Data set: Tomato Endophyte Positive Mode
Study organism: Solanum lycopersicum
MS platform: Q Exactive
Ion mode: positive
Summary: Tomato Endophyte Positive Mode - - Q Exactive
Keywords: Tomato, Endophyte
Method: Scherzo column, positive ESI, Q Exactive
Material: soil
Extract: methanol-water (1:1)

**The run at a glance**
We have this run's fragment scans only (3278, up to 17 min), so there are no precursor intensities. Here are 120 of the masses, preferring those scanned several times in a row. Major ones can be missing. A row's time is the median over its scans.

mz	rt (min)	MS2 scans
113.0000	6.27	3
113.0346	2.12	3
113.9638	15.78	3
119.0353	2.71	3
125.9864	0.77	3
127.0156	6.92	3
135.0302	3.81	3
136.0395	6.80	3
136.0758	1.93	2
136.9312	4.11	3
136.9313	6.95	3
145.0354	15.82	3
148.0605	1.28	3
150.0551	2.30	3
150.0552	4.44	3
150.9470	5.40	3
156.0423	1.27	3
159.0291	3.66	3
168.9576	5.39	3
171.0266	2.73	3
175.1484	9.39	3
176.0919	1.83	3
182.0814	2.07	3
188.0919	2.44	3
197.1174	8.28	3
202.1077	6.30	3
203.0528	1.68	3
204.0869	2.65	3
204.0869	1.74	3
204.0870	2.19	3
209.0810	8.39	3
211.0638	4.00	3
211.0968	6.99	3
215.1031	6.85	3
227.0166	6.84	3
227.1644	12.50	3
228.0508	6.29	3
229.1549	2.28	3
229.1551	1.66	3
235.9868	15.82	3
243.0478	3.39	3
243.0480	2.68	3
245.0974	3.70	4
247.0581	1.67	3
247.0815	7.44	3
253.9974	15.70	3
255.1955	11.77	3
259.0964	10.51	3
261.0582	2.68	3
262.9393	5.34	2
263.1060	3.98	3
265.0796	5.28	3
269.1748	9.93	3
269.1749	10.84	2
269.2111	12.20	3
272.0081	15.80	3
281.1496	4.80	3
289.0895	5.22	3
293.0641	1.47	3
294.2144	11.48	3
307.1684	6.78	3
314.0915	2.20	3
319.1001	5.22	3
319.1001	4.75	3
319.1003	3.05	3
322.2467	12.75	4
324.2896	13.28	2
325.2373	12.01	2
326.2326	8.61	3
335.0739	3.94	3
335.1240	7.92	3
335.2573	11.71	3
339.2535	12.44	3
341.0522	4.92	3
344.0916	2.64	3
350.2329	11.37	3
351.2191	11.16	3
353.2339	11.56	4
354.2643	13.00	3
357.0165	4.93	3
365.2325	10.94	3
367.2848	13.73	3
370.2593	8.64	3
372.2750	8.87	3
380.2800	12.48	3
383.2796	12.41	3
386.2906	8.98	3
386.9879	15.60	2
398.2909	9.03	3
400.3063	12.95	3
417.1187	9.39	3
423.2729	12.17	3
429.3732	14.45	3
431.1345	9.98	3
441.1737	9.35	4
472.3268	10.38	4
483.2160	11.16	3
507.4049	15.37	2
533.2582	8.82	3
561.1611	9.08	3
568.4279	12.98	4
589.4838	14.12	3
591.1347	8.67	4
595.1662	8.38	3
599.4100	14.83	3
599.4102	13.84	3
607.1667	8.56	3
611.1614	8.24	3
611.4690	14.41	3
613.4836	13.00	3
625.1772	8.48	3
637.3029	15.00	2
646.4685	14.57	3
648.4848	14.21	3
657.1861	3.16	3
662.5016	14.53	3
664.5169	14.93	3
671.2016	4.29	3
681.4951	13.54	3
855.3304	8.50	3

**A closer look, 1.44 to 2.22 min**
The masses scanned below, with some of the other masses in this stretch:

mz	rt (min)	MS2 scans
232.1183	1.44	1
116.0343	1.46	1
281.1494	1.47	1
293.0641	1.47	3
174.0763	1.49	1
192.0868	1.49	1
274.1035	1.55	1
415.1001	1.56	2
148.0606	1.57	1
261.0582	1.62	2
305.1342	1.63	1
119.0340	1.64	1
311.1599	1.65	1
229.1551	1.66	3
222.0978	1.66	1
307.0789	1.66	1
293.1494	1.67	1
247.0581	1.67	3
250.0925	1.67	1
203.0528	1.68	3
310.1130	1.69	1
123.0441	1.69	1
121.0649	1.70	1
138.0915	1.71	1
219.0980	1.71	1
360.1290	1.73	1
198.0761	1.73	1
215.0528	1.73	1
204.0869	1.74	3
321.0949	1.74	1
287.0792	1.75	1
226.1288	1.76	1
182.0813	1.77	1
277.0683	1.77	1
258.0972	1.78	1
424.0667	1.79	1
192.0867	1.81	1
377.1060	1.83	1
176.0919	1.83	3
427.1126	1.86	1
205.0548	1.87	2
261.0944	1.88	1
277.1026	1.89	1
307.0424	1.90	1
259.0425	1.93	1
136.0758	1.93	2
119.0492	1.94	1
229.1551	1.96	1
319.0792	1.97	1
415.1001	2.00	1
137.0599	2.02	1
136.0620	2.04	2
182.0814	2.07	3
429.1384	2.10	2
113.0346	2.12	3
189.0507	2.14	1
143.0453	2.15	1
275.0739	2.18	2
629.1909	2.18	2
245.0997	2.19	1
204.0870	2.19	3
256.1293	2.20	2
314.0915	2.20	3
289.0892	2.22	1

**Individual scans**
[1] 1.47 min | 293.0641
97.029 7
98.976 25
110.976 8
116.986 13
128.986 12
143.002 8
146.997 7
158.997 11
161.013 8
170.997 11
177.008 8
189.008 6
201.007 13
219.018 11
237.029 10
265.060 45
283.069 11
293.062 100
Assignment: Low-mass fragments fit 97.029 C5H5O2+.

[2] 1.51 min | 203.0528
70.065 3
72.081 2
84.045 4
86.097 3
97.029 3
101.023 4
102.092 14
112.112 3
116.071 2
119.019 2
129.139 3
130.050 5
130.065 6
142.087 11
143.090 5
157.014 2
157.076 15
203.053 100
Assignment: Low-mass fragments fit 157.076 C10H9N2+, 157.014 C6H5O5+, 130.065 C9H8N+, 130.050 C5H8NO3+, 84.045 C4H6NO+.

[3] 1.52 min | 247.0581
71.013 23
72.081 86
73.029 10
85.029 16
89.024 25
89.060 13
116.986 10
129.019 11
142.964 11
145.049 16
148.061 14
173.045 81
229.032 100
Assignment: Ion formula probably C11H12NaO5+. Another ion of the same compound would help confirm this.

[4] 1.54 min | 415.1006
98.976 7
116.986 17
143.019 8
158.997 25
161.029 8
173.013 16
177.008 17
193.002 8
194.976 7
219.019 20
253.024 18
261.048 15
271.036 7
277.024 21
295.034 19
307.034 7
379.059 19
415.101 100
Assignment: No annotation.

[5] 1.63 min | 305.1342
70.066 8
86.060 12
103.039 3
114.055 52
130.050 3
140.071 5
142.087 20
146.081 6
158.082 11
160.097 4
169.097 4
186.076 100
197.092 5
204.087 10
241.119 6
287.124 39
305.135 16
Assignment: Assigned ions: 287.124 C12H19N2O6+, 186.076 C8H12NO4+, 114.055 C5H8NO2+. Deoxymugineic acid (DMA), C12H20N2O7, [M+H]+, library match (level 2). SMILES OC(=O)C1CCN1CCC(NCCC(O)C(=O)O)C(=O)O Isomers are not excluded.

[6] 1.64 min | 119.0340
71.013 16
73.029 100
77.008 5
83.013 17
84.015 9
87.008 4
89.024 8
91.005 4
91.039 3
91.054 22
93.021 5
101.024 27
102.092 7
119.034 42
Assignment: Losses from the precursor: H2O to 101.024, 2 H2O to 83.013, CH2O2 to 73.029. Fragments: 101.024 C4H5O3+, 89.024 C3H5O3+, 87.008 C3H3O3+, 83.013 C4H3O2+, 73.029 C3H5O2+, 71.013 C3H3O2+. Ion C4H7O4+, likely [M+H]+ of C4H6O4; structure open. (p = 0.84)

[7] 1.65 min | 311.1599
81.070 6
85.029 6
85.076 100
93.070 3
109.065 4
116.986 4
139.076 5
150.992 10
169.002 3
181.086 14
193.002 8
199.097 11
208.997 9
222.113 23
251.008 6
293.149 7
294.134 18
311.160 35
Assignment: Ion formula probably C15H23N2O5+. (p = 0.61)

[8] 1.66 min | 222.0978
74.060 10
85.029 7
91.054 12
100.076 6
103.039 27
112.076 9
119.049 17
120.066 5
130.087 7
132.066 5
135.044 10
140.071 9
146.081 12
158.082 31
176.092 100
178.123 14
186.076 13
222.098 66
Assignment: Fragment formulas: 186.076 C8H12NO4+, 176.092 C7H14NO4+, 158.082 C7H12NO3+, 103.039 C4H7O3+. Ion C8H16NO6+, likely [M+H]+ of C8H15NO6; structure open. (p = 0.92). Likely class: Carboxylic acids and derivatives.
Possible structures for C8H15NO6 [M+H]+ (probability):
  avenic acid B, O=C(O)C(O)CCNC(CCO)C(=O)O: 54%
  something else: 46%

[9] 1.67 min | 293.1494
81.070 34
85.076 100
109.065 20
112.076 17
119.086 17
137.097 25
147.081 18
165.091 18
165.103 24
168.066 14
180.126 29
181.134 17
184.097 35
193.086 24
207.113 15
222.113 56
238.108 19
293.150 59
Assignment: Peaks explained: 222.113 C12H16NO3+, 184.097 C9H14NO3+, 165.103 C9H13N2O+, 137.097 C9H13O+, 85.076 C4H9N2+, 81.070 C6H9+. Ion formula probably C15H21N2O4+. (p = 0.63)

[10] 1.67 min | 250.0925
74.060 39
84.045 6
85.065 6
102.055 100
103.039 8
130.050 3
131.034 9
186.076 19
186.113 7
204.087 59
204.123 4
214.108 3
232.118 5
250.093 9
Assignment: Assigned ions: 204.087 C8H14NO5+, 102.055 C4H8NO2+, 74.060 C3H8NO+. Composition C9H16NO7+; not identified further. (p = 1.00) Likely class: Carboxylic acids and derivatives.

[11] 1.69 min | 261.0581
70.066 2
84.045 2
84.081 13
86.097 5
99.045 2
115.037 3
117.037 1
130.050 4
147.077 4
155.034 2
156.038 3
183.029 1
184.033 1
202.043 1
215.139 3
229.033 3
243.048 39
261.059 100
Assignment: Losses from the precursor: H2O to 243.048. Low-mass fragments fit 130.050 C5H8NO3+, 99.045 C5H7O2+, 70.066 C4H8N+.

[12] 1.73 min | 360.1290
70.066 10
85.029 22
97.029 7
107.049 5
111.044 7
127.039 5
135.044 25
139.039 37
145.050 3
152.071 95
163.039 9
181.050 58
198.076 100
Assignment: Peaks explained: 198.076 C9H12NO4+, 152.071 C8H10NO2+. Composition C15H22NO9+; not identified further. (p = 1.00) Likely class: Carboxylic acids and derivatives.

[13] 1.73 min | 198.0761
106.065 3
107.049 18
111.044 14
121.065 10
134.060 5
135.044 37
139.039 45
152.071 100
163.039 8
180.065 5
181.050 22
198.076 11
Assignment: Fragment formulas: 181.050 C9H9O4+, 152.071 C8H10NO2+, 139.039 C7H7O3+, 135.044 C8H7O2+, 111.044 C6H7O2+, 107.049 C7H7O+. Putatively dopa (C9H11NO4, [M+H]+): NC(Cc1ccc(O)c(O)c1)C(=O)O. Belongs to Organic acids and derivatives / Carboxylic acids and derivatives.

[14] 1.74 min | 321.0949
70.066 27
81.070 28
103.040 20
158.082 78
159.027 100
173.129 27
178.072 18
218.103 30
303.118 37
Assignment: Low-mass fragments fit 173.129 C8H17N2O2+, 158.082 C7H12NO3+, 103.040 C4H7O3+, 81.070 C6H9+, 70.066 C4H8N+.

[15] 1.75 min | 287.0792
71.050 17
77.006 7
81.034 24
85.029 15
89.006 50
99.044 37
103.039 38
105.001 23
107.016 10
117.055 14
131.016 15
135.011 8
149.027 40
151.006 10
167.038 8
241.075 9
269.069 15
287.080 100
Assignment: Peaks explained: 149.027 C5H9O3S+, 103.039 C4H7O3+, 89.006 C3H5OS+. Ion C9H19O8S+, likely [M+H]+ of C9H18O8S; structure open. (p = 0.92).
Possible structures for C9H18O8S [M+H]+ (probability):
  O=C(O)C(O)CCS(=O)CC(O)C(O)C(O)CO (in silico): 13%
  something else: 87%

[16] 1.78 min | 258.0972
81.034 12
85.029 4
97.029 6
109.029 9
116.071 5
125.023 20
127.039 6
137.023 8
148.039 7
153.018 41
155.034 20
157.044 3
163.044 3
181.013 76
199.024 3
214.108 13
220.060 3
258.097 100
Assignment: Composition C11H16NO6+; not identified further. (p = 1.00)

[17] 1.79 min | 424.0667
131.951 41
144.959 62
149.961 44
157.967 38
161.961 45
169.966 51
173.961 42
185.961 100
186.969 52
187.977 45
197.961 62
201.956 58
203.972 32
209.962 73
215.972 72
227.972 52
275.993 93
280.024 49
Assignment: Reads as inorganic or metal-containing ion. (p = 0.80)

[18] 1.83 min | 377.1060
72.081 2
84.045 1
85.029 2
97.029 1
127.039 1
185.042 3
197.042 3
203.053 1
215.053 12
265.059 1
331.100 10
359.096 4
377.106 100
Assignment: Peaks explained: 359.096 C13H20NaO10+, 331.100 C12H20NaO9+, 215.053 C7H12NaO6+, 185.042 C6H10NaO5+. Ion C13H22NaO11+, likely [M+Na]+ of C13H22O11; structure open. (p = 0.98)

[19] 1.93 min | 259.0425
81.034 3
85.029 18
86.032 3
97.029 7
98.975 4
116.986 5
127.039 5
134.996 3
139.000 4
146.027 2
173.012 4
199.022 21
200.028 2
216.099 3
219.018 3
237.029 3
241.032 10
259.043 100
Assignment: Fragments: 241.032 C8H10NaO7+, 199.022 C6H8NaO6+, 97.029 C5H5O2+, 85.029 C4H5O2+. Ion C8H12NaO8+, likely [M+Na]+ of C8H12O8; structure open. (p = 0.94)

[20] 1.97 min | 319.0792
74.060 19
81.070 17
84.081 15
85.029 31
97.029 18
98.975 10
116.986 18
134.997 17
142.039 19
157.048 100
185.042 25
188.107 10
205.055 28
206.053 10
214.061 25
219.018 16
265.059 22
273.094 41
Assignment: Low-mass fragments fit 97.029 C5H5O2+, 85.029 C4H5O2+, 84.081 C5H10N+, 81.070 C6H9+, 74.060 C3H8NO+.

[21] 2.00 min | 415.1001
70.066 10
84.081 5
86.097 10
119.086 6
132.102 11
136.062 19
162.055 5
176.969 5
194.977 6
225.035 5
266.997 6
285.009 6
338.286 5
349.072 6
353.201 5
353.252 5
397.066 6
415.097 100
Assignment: Low-mass fragments fit 132.102 C6H14NO2+, 119.086 C9H11+, 86.097 C5H12N+, 84.081 C5H10N+, 70.066 C4H8N+.

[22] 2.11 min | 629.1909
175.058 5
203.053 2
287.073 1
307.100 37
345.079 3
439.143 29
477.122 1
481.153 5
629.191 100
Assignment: Fragments: 439.143 C15H28NaO13+, 307.100 C10H20NaO9+, 175.058 C5H12NaO5+. Ion C22H38NaO19+, likely [M+Na]+ of C22H38O19; structure open. (p = 0.99). Likely class: Organooxygen compounds.
Possible structures for C22H38O19 [M+Na]+ (probability):
  COC1C(C(=O)O)OC(OC2C(OC3COC(OC(CO)C(O)C(O)CO)C(O)C3O)OCC(O)C2O)C(O)C1O: 45%
  something else: 55%

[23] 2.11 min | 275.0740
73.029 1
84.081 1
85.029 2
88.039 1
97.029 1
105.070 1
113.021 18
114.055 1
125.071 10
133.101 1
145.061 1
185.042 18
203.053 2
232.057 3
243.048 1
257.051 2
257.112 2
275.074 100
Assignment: Fragments: 185.042 C6H10NaO5+, 113.021 C3H6NaO3+. Ion C9H16NaO8+, likely [M+Na]+ of C9H16O8; structure open. (p = 0.97)

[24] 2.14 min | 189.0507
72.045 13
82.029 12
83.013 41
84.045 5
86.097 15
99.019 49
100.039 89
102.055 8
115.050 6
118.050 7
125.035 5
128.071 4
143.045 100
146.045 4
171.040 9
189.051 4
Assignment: Fragments: 143.045 C5H7N2O3+, 100.039 C4H6NO2+. Ion C6H9N2O5+, likely [M+H]+ of C6H8N2O5; structure open. (p = 0.83).
Possible structures for C6H8N2O5 [M+H]+ (probability):
  O=C1NC(=O)C(CC(O)C(=O)O)N1 (in silico): 18%
  something else: 82%

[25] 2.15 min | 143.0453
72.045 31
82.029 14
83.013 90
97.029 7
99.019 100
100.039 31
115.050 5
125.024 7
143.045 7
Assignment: Peaks explained: 115.050 C4H7N2O2+, 100.039 C4H6NO2+, 99.019 C3H3N2O2+, 83.013 C4H3O2+, 82.029 C4H4NO+, 72.045 C3H6NO+. Composition C5H7N2O3+; not identified further. May be an in-source fragment. (p = 1.00)

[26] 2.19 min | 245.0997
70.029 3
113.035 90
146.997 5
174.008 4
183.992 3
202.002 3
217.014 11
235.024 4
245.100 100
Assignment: Low-mass fragments fit 113.035 C4H5N2O2+. Candidate ion formulas, none certain: C7H13N6O4+ 0.12.

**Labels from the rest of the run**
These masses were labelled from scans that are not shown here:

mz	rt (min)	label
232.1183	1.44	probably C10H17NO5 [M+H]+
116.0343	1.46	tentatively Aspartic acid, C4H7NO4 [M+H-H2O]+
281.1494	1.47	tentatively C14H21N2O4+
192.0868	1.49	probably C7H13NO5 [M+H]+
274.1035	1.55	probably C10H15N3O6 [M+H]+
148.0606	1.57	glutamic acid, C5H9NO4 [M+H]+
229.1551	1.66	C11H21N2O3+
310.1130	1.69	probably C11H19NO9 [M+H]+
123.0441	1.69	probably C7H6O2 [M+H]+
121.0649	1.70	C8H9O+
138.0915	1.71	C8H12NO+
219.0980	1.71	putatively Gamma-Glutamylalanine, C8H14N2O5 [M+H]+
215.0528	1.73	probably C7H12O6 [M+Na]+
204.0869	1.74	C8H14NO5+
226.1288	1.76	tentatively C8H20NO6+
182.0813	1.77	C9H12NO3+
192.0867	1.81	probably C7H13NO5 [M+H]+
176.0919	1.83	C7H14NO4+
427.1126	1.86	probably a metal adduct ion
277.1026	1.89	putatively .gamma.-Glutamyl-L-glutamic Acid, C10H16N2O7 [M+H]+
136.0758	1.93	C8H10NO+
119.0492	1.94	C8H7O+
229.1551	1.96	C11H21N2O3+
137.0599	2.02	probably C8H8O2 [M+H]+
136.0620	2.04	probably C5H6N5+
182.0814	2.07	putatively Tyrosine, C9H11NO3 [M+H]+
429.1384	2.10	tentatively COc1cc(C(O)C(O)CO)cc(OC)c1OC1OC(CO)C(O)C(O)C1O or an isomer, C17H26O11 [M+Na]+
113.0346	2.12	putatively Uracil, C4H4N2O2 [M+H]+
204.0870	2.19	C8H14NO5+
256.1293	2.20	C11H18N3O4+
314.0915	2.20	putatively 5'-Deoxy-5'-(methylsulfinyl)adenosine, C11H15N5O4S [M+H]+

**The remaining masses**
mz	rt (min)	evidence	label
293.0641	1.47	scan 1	unassigned
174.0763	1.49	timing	probably [M+H-H2O]+ of the molecule that gives 192.0868 (C7H13NO5)
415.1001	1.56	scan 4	unassigned
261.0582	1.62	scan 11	unassigned
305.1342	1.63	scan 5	putatively Deoxymugineic acid (DMA), C12H20N2O7 [M+H]+
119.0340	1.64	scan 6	probably C4H6O4 [M+H]+
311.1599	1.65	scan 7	tentatively C15H23N2O5+
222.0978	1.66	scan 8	probably C8H15NO6 [M+H]+
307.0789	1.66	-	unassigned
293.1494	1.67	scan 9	tentatively C15H21N2O4+
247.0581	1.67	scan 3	tentatively C11H12NaO5+
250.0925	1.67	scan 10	C9H16NO7+
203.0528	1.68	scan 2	unassigned
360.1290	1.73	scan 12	C15H22NO9+
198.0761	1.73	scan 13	putatively dopa, C9H11NO4 [M+H]+
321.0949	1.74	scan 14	unassigned
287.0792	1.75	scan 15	probably C9H18O8S [M+H]+
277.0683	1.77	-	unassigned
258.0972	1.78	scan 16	C11H16NO6+
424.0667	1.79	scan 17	probably an inorganic or metal-containing ion
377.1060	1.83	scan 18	probably C13H22O11 [M+Na]+
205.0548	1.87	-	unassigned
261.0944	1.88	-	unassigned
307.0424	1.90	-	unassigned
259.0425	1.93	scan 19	probably C8H12O8 [M+Na]+
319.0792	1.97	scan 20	unassigned
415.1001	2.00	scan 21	unassigned
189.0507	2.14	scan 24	probably C6H8N2O5 [M+H]+
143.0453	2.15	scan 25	C5H7N2O3+
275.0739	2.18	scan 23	probably C9H16O8 [M+Na]+
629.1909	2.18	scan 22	probably C22H38O19 [M+Na]+
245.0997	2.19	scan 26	unassigned
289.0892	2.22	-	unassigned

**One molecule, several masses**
- At 1.49 min, 2 masses probably come from one molecule, C7H13NO5: 192.0868 [M+H]+ and 174.0763 [M+H-H2O]+.